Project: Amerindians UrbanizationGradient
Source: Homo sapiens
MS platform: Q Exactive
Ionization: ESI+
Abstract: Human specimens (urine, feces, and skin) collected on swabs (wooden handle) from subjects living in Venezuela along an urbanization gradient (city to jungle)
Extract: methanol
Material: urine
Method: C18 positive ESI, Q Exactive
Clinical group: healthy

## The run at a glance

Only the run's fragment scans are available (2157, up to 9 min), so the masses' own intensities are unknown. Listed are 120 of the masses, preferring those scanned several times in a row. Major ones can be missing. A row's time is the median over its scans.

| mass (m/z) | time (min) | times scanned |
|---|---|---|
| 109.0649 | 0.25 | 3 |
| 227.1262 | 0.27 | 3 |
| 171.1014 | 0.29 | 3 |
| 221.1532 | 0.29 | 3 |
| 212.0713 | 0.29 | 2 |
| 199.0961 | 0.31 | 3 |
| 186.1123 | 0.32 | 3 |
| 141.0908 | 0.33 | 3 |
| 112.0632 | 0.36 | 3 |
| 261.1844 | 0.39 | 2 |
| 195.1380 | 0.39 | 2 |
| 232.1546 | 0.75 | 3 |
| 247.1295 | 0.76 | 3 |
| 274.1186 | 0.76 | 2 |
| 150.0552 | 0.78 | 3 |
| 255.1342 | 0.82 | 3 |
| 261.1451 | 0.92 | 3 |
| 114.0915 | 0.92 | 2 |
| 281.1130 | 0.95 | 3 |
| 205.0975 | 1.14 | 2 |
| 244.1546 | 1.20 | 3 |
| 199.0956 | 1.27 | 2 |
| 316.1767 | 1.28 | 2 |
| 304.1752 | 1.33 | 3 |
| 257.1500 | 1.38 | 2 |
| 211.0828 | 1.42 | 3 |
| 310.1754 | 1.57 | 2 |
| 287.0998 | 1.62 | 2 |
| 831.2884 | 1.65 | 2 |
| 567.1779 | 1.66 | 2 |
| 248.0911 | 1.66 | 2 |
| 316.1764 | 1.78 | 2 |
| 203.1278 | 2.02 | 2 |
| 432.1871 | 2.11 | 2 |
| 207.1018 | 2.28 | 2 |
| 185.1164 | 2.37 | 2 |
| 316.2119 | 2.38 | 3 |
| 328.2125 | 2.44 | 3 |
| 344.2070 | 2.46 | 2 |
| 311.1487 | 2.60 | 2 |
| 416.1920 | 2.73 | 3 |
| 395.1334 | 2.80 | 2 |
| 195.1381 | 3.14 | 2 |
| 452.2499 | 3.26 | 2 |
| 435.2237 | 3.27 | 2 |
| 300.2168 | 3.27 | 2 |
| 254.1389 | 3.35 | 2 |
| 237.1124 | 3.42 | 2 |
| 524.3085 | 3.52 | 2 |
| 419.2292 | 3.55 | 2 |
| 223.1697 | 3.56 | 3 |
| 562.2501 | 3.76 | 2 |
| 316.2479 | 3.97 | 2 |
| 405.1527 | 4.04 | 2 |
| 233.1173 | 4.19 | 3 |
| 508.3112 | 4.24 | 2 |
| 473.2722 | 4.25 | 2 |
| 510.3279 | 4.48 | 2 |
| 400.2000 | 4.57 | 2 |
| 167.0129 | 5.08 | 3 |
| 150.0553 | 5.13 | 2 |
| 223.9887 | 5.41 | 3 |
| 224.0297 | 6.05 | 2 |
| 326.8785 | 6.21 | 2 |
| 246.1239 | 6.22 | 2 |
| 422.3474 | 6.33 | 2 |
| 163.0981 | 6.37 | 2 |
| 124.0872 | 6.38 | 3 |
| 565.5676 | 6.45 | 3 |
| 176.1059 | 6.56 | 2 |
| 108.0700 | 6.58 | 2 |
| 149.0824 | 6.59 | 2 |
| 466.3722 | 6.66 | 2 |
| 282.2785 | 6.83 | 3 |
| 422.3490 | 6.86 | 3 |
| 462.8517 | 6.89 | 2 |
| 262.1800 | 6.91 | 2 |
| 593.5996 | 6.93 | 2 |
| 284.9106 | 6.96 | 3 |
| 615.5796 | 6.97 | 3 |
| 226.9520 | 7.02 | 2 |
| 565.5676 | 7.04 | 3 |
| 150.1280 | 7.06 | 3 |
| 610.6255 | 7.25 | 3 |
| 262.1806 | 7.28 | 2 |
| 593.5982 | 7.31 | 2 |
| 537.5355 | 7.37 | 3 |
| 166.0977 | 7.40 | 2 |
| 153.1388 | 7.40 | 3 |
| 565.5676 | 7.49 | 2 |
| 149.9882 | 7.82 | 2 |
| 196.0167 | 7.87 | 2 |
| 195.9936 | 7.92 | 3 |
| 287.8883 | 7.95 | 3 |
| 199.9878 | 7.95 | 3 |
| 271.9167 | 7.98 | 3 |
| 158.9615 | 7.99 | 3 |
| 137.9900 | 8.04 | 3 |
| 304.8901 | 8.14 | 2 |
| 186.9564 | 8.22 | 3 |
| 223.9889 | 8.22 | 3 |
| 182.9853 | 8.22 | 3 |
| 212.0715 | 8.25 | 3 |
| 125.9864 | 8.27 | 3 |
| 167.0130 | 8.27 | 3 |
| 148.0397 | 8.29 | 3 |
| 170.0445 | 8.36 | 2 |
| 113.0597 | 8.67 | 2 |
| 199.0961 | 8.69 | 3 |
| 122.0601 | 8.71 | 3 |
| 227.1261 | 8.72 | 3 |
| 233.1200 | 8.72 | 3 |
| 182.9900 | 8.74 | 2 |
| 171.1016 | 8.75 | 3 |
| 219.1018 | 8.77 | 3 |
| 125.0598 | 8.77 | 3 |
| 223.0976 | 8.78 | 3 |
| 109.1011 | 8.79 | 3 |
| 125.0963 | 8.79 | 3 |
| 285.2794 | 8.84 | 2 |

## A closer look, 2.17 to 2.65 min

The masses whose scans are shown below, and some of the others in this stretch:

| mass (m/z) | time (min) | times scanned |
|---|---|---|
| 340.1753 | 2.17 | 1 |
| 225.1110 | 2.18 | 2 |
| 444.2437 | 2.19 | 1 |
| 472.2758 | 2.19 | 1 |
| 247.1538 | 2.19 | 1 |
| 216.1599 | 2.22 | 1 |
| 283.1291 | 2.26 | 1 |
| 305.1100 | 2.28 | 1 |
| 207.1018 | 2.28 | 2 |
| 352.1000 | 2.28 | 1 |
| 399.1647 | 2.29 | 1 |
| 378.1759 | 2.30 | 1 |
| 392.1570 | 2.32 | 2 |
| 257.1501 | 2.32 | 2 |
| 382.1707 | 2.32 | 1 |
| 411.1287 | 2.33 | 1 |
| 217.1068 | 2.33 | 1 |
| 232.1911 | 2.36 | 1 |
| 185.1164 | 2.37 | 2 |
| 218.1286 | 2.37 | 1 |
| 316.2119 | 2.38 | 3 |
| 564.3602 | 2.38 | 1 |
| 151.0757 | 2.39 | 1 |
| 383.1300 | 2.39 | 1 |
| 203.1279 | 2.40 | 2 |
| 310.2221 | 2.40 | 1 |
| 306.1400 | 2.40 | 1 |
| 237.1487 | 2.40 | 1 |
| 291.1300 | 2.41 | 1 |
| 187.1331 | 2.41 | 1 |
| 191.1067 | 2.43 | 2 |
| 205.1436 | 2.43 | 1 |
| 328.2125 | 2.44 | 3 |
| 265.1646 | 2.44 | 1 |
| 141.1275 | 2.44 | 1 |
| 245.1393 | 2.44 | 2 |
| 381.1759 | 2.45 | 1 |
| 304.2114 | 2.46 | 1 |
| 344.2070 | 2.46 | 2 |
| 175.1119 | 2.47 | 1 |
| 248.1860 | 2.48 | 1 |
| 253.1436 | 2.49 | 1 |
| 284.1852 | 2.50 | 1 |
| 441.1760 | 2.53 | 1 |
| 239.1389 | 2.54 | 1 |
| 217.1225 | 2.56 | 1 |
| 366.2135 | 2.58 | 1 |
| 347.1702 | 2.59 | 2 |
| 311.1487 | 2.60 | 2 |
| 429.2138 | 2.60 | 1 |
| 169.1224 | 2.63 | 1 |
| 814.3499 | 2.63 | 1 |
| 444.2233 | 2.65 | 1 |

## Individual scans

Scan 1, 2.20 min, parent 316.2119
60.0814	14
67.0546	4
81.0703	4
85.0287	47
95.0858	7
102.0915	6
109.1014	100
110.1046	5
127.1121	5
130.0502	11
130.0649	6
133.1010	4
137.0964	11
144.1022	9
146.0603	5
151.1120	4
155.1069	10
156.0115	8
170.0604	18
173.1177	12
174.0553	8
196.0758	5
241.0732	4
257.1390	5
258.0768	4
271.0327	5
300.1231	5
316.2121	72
CAR 9:1;O, C16H29NO5, [M+H]+; acylcarnitine by its class-specific fragments. The places of the oxygens and of any double bond are not determined.
Peaks:
60.0814 = C3H10N+
67.0546 = C5H7+
81.0703 = C6H9+
85.0287 = C4H5O2+
95.0858 = C7H11+
102.0915 = C5H12NO+
109.1014 = C8H13+
127.1121 = C8H15O+
130.0502 = C5H8NO3+
130.0649 = C9H8N+
137.0964 = C9H13O+
144.1022 = C7H14NO2+
146.0603 = C9H8NO+
155.1069 = C9H15O2+
173.1177 = C9H17O3+
257.1390 = C13H21O5+
316.2121 = C16H30NO5+ precursor

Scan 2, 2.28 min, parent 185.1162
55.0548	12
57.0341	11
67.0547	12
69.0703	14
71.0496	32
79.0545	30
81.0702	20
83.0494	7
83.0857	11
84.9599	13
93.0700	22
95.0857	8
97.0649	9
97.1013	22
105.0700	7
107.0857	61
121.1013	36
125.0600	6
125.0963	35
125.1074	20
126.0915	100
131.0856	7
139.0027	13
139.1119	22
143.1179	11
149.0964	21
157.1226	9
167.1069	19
Likely formula C10H16O3 ([M+H]+, ion C10H17O3+).
Peaks:
55.0548 = C4H7+
57.0341 = C3H5O+
67.0547 = C5H7+
69.0703 = C5H9+
71.0496 = C4H7O+
79.0545 = C6H7+
81.0702 = C6H9+
83.0494 = C5H7O+
83.0857 = C6H11+
93.0700 = C7H9+
95.0857 = C7H11+
97.0649 = C6H9O+
97.1013 = C7H13+
105.0700 = C8H9+
107.0857 = C8H11+
121.1013 = C9H13+
125.0600 = C7H9O2+
125.0963 = C8H13O+
131.0856 = C10H11+
139.1119 = C9H15O+
149.0964 = C10H13O+
157.1226 = C9H17O2+
167.1069 = C10H15O2+

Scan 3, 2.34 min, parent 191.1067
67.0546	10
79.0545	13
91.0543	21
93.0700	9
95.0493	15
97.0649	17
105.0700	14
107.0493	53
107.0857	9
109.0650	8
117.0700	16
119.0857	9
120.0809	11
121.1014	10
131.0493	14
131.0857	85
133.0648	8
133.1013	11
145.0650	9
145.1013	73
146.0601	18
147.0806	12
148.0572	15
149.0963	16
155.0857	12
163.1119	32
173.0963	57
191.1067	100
Precursor ion composition C12H15O2+; no structure assigned.
Peaks:
67.0546 = C5H7+
79.0545 = C6H7+
91.0543 = C7H7+
93.0700 = C7H9+
95.0493 = C6H7O+
97.0649 = C6H9O+
105.0700 = C8H9+
107.0493 = C7H7O+
107.0857 = C8H11+
109.0650 = C7H9O+
117.0700 = C9H9+
119.0857 = C9H11+
121.1014 = C9H13+
131.0493 = C9H7O+
131.0857 = C10H11+
133.0648 = C9H9O+
133.1013 = C10H13+
145.0650 = C10H9O+
145.1013 = C11H13+
147.0806 = C10H11O+
149.0963 = C10H13O+
155.0857 = C12H11+
163.1119 = C11H15O+
173.0963 = C12H13O+
191.1067 = C12H15O2+ precursor

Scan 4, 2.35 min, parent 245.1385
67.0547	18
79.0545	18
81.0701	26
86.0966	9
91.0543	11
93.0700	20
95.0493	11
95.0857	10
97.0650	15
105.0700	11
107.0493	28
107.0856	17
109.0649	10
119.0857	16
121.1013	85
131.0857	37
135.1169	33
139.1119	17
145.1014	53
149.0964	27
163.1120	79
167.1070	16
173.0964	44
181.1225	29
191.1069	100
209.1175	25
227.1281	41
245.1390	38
Likely formula C12H20O5 ([M+H]+, ion C12H21O5+).
Peaks:
67.0547 = C5H7+
79.0545 = C6H7+
81.0701 = C6H9+
91.0543 = C7H7+
93.0700 = C7H9+
95.0493 = C6H7O+
95.0857 = C7H11+
97.0650 = C6H9O+
105.0700 = C8H9+
107.0493 = C7H7O+
107.0856 = C8H11+
109.0649 = C7H9O+
119.0857 = C9H11+
121.1013 = C9H13+
131.0857 = C10H11+
135.1169 = C10H15+
139.1119 = C9H15O+
145.1014 = C11H13+
149.0964 = C10H13O+
163.1120 = C11H15O+
167.1070 = C10H15O2+
173.0964 = C12H13O+
181.1225 = C11H17O2+
191.1069 = C12H15O2+
209.1175 = C12H17O3+
227.1281 = C12H19O4+
245.1390 = C12H21O5+ precursor

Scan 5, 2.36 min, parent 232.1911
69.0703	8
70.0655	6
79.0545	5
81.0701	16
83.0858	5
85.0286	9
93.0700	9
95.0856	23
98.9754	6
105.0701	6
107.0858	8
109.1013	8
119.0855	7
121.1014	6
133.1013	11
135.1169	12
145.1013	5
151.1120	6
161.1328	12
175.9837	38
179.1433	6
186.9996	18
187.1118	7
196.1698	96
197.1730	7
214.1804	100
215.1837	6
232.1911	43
Likely formula C12H25NO3 ([M+H]+, ion C12H26NO3+).
Peaks:
69.0703 = C5H9+
70.0655 = C4H8N+
79.0545 = C6H7+
81.0701 = C6H9+
83.0858 = C6H11+
85.0286 = C4H5O2+
93.0700 = C7H9+
95.0856 = C7H11+
105.0701 = C8H9+
107.0858 = C8H11+
109.1013 = C8H13+
119.0855 = C9H11+
121.1014 = C9H13+
133.1013 = C10H13+
135.1169 = C10H15+
151.1120 = C10H15O+
161.1328 = C12H17+
179.1433 = C12H19O+
196.1698 = C12H22NO+
214.1804 = C12H24NO2+
232.1911 = C12H26NO3+ precursor

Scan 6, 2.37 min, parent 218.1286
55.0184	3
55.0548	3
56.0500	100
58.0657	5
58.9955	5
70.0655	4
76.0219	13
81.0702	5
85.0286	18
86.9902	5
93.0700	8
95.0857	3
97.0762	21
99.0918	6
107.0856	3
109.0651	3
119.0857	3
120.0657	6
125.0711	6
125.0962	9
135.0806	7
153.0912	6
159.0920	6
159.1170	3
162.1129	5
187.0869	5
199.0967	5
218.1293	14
Likely Noramidopyrine, CNc1c(C)n(C)n(-c2ccccc2)c1=O (C12H15N3O, [M+H]+). Class: Azoles.
Peaks:
56.0500 = C3H6N+
58.0657 = C3H8N+
81.0702 = C6H9+
93.0700 = C7H9+
97.0762 = C5H9N2+
99.0918 = C5H11N2+
125.0711 = C6H9N2O+
125.0962 = C8H13O+
135.0806 = C9H11O+
159.0920 = C10H11N2+
187.0869 = C11H11N2O+
218.1293 = C12H16N3O+ precursor
Possible structures for C12H15N3O [M+H]+ (probability):
Noramidopyrine, CNc1c(C)n(C)n(-c2ccccc2)c1=O, p=73%
none of these, p=27%

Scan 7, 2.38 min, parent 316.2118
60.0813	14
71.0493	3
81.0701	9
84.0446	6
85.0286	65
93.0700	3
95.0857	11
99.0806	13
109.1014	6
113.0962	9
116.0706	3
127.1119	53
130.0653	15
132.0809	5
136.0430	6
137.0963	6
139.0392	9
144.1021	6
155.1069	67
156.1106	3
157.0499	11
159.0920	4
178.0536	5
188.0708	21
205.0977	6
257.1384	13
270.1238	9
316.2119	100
Level 3: CAR 9:1;O | C16H29NO5 | [M+H]+.
Peaks:
60.0813 = C3H10N+
71.0493 = C4H7O+
81.0701 = C6H9+
84.0446 = C4H6NO+
85.0286 = C4H5O2+
93.0700 = C7H9+
95.0857 = C7H11+
99.0806 = C6H11O+
109.1014 = C8H13+
113.0962 = C7H13O+
116.0706 = C5H10NO2+
127.1119 = C8H15O+
130.0653 = C9H8N+
132.0809 = C9H10N+
137.0963 = C9H13O+
139.0392 = C7H7O3+
144.1021 = C7H14NO2+
155.1069 = C9H15O2+
157.0499 = C7H9O4+
257.1384 = C13H21O5+
316.2119 = C16H30NO5+ precursor

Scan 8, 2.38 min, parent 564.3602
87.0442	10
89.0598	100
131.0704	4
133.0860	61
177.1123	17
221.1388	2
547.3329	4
[M+NH4]+, C24H50O13, OCCOCCOCCOCCOCCOCCOCCOCCOCCOCCOCCOCCO, dodecaethylene glycol [level 2].
Peaks:
87.0442 = C4H7O2+
89.0598 = C4H9O2+
131.0704 = C6H11O3+
133.0860 = C6H13O3+
177.1123 = C8H17O4+
221.1388 = C10H21O5+
547.3329 = C24H51O13+

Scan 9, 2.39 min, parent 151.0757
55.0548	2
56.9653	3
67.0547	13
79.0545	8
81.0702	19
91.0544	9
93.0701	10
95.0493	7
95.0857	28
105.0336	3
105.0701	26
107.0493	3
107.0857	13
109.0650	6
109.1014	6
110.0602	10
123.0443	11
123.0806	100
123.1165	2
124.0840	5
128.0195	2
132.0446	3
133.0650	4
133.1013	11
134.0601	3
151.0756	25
The ion is C9H11O2+. May be an in-source fragment.
Peaks:
67.0547 = C5H7+
79.0545 = C6H7+
81.0702 = C6H9+
91.0544 = C7H7+
93.0701 = C7H9+
95.0493 = C6H7O+
95.0857 = C7H11+
105.0701 = C8H9+
107.0857 = C8H11+
109.0650 = C7H9O+
123.0443 = C7H7O2+
123.0806 = C8H11O+
133.0650 = C9H9O+
151.0756 = C9H11O2+ precursor

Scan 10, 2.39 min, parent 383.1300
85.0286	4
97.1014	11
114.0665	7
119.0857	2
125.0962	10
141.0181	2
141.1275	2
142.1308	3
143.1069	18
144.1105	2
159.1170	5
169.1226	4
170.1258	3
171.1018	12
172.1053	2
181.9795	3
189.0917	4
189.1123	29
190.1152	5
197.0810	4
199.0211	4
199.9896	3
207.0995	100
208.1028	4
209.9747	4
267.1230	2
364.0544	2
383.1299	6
Likely formula C16H24O9 ([M+Na]+, ion C16H24NaO9+).
Peaks:
97.1014 = C7H13+
125.0962 = C8H13O+
143.1069 = C8H15O2+
159.1170 = C12H15+
171.1018 = C9H15O3+
189.1123 = C9H17O4+
197.0810 = C10H13O4+
199.0211 = C6H8NaO6+
207.0995 = C10H16NaO3+
383.1299 = C16H24NaO9+ precursor

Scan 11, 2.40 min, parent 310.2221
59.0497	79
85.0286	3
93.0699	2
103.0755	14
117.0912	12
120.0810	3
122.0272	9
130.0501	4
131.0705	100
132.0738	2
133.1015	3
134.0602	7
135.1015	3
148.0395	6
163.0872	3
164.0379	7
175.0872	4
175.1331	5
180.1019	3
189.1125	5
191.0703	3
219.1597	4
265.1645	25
Likely formula C14H28O6 ([M+NH4]+, ion C14H32NO6+).
Peaks:
59.0497 = C3H7O+
103.0755 = C5H11O2+
117.0912 = C6H13O2+
131.0705 = C6H11O3+
175.1331 = C9H19O3+
265.1645 = C12H25O6+

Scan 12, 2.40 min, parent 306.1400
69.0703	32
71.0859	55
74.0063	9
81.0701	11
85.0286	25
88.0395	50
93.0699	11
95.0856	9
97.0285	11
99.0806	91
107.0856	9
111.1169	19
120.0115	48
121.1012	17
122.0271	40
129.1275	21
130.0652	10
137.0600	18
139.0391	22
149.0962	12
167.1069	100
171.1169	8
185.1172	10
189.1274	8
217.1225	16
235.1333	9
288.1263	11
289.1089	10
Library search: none. No formula scored well. Low-mass fragments fit 95.0856 C7H11+, 93.0699 C7H9+, 88.0395 C3H6NO2+, 85.0286 C4H5O2+, 81.0701 C6H9+, 71.0859 C5H11+, 69.0703 C5H9+.

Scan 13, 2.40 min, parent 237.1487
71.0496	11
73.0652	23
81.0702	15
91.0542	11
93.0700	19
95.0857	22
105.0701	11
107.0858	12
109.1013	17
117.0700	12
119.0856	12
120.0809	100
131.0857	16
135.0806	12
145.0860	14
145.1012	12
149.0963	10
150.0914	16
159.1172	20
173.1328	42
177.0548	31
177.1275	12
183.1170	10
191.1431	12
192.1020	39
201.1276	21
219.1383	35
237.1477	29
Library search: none. No formula scored well. Neutral losses: H2O to 219.1383, 2 H2O to 201.1276, CH2O2 to 191.1431, CH2O2 + H2O to 173.1328. Low-mass fragments fit 173.1328 C13H17+, 159.1172 C12H15+, 145.1012 C11H13+, 131.0857 C10H11+, 119.0856 C9H11+, 117.0700 C9H9+, 109.1013 C8H13+, 107.0858 C8H11+, 105.0701 C8H9+, 95.0857 C7H11+, 93.0700 C7H9+, 91.0542 C7H7+, 81.0702 C6H9+, 73.0652 C4H9O+, 71.0496 C4H7O+.

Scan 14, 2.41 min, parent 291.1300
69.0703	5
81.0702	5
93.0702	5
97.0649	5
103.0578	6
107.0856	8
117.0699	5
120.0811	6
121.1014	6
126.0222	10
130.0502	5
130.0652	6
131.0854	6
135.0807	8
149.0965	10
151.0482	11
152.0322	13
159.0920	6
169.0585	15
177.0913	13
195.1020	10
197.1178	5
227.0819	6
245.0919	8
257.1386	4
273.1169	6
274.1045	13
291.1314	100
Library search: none. No formula scored well. Neutral losses: NH3 to 274.1045. Low-mass fragments fit 149.0965 C10H13O+, 135.0807 C9H11O+, 131.0854 C10H11+, 130.0502 C5H8NO3+, 121.1014 C9H13+, 120.0811 C8H10N+, 117.0699 C9H9+, 107.0856 C8H11+, 93.0702 C7H9+, 81.0702 C6H9+, 69.0703 C5H9+. Often a marker: 120.0811 (phenylalanine immonium); isomers are possible.

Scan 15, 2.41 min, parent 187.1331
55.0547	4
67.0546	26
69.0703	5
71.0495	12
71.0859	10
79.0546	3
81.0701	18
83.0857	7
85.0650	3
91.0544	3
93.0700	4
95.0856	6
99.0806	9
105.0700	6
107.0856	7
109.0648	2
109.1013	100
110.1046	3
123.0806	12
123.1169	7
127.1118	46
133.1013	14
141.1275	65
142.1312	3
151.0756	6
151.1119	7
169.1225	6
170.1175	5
Level 3: related to the [M+H]+ ion of 3-hydroxy-8-undecenoic acid, CCC=CCCCCC(O)CC(=O)O, with -CH2 (-14.0157 Da). 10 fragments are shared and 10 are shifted. Formula C10H18O3, [M+H]+. The scaffold is a hypothesis.
Peaks:
55.0547 = C4H7+
67.0546 = C5H7+
69.0703 = C5H9+
71.0495 = C4H7O+
71.0859 = C5H11+
79.0546 = C6H7+
81.0701 = C6H9+
83.0857 = C6H11+
85.0650 = C5H9O+
91.0544 = C7H7+
93.0700 = C7H9+
95.0856 = C7H11+
105.0700 = C8H9+
107.0856 = C8H11+
109.0648 = C7H9O+
109.1013 = C8H13+
123.0806 = C8H11O+
123.1169 = C9H15+
127.1118 = C8H15O+
133.1013 = C10H13+
141.1275 = C9H17O+
151.1119 = C10H15O+
169.1225 = C10H17O2+

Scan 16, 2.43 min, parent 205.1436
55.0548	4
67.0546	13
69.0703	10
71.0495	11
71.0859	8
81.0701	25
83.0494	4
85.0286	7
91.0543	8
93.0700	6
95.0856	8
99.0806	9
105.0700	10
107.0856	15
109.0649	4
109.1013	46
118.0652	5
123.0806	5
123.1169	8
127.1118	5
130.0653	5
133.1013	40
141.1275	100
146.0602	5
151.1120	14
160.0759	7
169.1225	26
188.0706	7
Likely formula C10H20O4 ([M+H]+, ion C10H21O4+).
Peaks:
67.0546 = C5H7+
69.0703 = C5H9+
71.0495 = C4H7O+
71.0859 = C5H11+
81.0701 = C6H9+
85.0286 = C4H5O2+
91.0543 = C7H7+
93.0700 = C7H9+
95.0856 = C7H11+
99.0806 = C6H11O+
105.0700 = C8H9+
107.0856 = C8H11+
109.1013 = C8H13+
123.0806 = C8H11O+
123.1169 = C9H15+
127.1118 = C8H15O+
133.1013 = C10H13+
141.1275 = C9H17O+
151.1120 = C10H15O+
169.1225 = C10H17O2+

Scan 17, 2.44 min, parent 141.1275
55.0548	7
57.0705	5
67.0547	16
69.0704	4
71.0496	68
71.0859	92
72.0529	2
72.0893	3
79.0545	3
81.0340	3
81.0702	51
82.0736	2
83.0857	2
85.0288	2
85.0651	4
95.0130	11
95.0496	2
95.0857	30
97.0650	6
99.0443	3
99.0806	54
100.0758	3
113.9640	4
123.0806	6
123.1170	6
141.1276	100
The ion is C9H17O+.
Peaks:
55.0548 = C4H7+
57.0705 = C4H9+
67.0547 = C5H7+
69.0704 = C5H9+
71.0496 = C4H7O+
71.0859 = C5H11+
81.0702 = C6H9+
85.0651 = C5H9O+
95.0857 = C7H11+
97.0650 = C6H9O+
99.0806 = C6H11O+
123.1170 = C9H15+
141.1276 = C9H17O+ precursor

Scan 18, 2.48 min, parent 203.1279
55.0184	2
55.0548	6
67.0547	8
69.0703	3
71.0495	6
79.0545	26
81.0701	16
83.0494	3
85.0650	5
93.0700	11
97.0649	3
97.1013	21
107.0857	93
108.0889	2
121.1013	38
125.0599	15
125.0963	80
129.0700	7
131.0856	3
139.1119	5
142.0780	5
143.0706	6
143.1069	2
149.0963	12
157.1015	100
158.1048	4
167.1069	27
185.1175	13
Likely formula C10H18O4 ([M+H]+, ion C10H19O4+).
Peaks:
55.0548 = C4H7+
67.0547 = C5H7+
71.0495 = C4H7O+
79.0545 = C6H7+
81.0701 = C6H9+
85.0650 = C5H9O+
93.0700 = C7H9+
97.1013 = C7H13+
107.0857 = C8H11+
121.1013 = C9H13+
125.0599 = C7H9O2+
125.0963 = C8H13O+
139.1119 = C9H15O+
143.0706 = C7H11O3+
149.0963 = C10H13O+
167.1069 = C10H15O2+
185.1175 = C10H17O3+

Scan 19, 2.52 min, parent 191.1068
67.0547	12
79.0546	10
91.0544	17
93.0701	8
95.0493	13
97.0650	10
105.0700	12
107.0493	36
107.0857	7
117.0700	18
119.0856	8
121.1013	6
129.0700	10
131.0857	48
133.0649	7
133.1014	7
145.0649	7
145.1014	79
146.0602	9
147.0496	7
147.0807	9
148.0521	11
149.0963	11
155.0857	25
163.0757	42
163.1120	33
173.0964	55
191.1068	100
The ion is C12H15O2+.
Peaks:
67.0547 = C5H7+
79.0546 = C6H7+
91.0544 = C7H7+
93.0701 = C7H9+
95.0493 = C6H7O+
97.0650 = C6H9O+
105.0700 = C8H9+
107.0493 = C7H7O+
107.0857 = C8H11+
117.0700 = C9H9+
119.0856 = C9H11+
121.1013 = C9H13+
129.0700 = C10H9+
131.0857 = C10H11+
133.0649 = C9H9O+
133.1014 = C10H13+
145.0649 = C10H9O+
145.1014 = C11H13+
147.0807 = C10H11O+
148.0521 = C9H8O2+•
149.0963 = C10H13O+
155.0857 = C12H11+
163.0757 = C10H11O2+
163.1120 = C11H15O+
173.0964 = C12H13O+
191.1068 = C12H15O2+ precursor

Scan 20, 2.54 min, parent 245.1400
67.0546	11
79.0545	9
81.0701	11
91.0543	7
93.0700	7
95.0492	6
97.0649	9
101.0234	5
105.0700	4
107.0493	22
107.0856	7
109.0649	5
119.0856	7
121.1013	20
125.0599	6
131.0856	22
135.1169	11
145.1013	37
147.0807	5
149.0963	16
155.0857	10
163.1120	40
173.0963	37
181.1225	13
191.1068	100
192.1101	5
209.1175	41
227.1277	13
Likely formula C12H20O5 ([M+H]+, ion C12H21O5+).
Peaks:
67.0546 = C5H7+
79.0545 = C6H7+
81.0701 = C6H9+
91.0543 = C7H7+
93.0700 = C7H9+
95.0492 = C6H7O+
97.0649 = C6H9O+
101.0234 = C4H5O3+
105.0700 = C8H9+
107.0493 = C7H7O+
107.0856 = C8H11+
109.0649 = C7H9O+
119.0856 = C9H11+
121.1013 = C9H13+
125.0599 = C7H9O2+
131.0856 = C10H11+
135.1169 = C10H15+
145.1013 = C11H13+
147.0807 = C10H11O+
149.0963 = C10H13O+
155.0857 = C12H11+
163.1120 = C11H15O+
173.0963 = C12H13O+
181.1225 = C11H17O2+
191.1068 = C12H15O2+
209.1175 = C12H17O3+
227.1277 = C12H19O4+

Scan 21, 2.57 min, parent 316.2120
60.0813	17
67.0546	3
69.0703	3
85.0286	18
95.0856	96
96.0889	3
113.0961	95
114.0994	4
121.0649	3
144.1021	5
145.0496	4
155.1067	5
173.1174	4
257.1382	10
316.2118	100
Likely formula C16H29NO5 ([M+H]+, ion C16H30NO5+).
Peaks:
60.0813 = C3H10N+
85.0286 = C4H5O2+
95.0856 = C7H11+
113.0961 = C7H13O+
144.1021 = C7H14NO2+
145.0496 = C6H9O4+
155.1067 = C9H15O2+
257.1382 = C13H21O5+
316.2118 = C16H30NO5+ precursor

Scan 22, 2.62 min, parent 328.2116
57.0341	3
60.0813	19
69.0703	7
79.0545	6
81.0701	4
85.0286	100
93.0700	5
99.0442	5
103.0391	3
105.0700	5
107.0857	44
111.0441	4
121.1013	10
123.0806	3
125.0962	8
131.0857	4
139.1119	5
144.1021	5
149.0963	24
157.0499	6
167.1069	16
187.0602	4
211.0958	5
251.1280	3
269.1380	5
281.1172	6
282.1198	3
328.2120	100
acylcarnitine; CAR 10:2;O; C17H29NO5; [M+H]+.
Peaks:
60.0813 = C3H10N+
69.0703 = C5H9+
79.0545 = C6H7+
81.0701 = C6H9+
85.0286 = C4H5O2+
93.0700 = C7H9+
99.0442 = C5H7O2+
105.0700 = C8H9+
107.0857 = C8H11+
121.1013 = C9H13+
125.0962 = C8H13O+
139.1119 = C9H15O+
144.1021 = C7H14NO2+
149.0963 = C10H13O+
157.0499 = C7H9O4+
167.1069 = C10H15O2+
211.0958 = C11H15O4+
269.1380 = C14H21O5+
328.2120 = C17H30NO5+ precursor

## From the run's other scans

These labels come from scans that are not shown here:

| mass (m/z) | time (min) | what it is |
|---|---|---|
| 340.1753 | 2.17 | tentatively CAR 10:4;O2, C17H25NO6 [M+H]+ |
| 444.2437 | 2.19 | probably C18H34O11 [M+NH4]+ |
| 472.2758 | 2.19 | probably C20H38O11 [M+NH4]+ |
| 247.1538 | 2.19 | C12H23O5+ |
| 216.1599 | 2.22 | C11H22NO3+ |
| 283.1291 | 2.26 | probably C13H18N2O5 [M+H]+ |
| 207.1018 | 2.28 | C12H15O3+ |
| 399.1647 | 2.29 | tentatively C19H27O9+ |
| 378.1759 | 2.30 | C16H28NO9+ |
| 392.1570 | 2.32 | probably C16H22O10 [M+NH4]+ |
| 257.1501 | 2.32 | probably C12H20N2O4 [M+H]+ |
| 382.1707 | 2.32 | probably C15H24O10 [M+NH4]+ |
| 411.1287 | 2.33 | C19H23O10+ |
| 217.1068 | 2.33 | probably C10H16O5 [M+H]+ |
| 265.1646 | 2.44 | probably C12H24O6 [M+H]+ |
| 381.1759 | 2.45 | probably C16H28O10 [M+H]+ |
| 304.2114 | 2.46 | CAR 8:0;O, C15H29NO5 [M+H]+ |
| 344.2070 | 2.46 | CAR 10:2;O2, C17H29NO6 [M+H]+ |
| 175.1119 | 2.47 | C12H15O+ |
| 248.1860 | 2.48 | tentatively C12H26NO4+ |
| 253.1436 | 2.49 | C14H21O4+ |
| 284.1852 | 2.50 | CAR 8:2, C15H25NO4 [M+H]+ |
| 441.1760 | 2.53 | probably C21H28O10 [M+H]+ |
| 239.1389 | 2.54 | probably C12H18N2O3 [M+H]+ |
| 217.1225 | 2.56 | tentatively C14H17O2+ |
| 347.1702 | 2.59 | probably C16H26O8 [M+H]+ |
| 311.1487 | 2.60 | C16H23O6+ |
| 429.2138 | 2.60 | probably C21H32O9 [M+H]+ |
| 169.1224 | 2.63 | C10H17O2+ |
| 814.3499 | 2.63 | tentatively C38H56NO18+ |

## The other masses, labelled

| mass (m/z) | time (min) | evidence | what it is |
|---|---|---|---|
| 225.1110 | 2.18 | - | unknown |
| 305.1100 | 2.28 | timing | probably [M+Na]+ of the molecule that gives 283.1291 (C13H18N2O5) |
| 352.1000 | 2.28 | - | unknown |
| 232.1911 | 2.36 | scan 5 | probably C12H25NO3 [M+H]+ |
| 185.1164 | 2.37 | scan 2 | probably C10H16O3 [M+H]+ |
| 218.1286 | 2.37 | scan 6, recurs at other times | likely Noramidopyrine, C12H15N3O [M+H]+ (perhaps background, or a peak's tail) |
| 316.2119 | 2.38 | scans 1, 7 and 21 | CAR 9:1;O, C16H29NO5 [M+H]+ |
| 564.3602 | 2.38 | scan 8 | putatively dodecaethylene glycol, C24H50O13 [M+NH4]+, usually a lab contaminant |
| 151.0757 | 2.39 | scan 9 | C9H11O2+ |
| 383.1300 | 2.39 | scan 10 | probably C16H24O9 [M+Na]+ |
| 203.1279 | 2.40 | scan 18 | probably C10H18O4 [M+H]+ |
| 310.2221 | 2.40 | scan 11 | probably C14H28O6 [M+NH4]+ |
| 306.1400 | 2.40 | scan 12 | unknown |
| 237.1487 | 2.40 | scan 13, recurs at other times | unknown (perhaps background, or a peak's tail) |
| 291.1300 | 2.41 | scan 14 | unknown |
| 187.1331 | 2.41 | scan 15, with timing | probably [M+H-H2O]+ of the molecule that gives 205.1436 (C10H20O4) |
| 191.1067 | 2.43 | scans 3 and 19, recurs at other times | C12H15O2+ (perhaps background, or a peak's tail) |
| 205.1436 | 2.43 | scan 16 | probably C10H20O4 [M+H]+ |
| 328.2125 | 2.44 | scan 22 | CAR 10:2;O, C17H29NO5 [M+H]+ |
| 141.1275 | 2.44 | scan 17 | C9H17O+ |
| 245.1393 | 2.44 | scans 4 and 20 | probably C12H20O5 [M+H]+ |
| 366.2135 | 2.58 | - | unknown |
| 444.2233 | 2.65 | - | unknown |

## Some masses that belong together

- At 2.26 min, 2 masses probably come from one molecule, C13H18N2O5: 283.1291 [M+H]+ and 305.1100 [M+Na]+.
- At 2.43 min, 2 masses probably come from one molecule, C10H20O4: 205.1436 [M+H]+ and 187.1331 [M+H-H2O]+.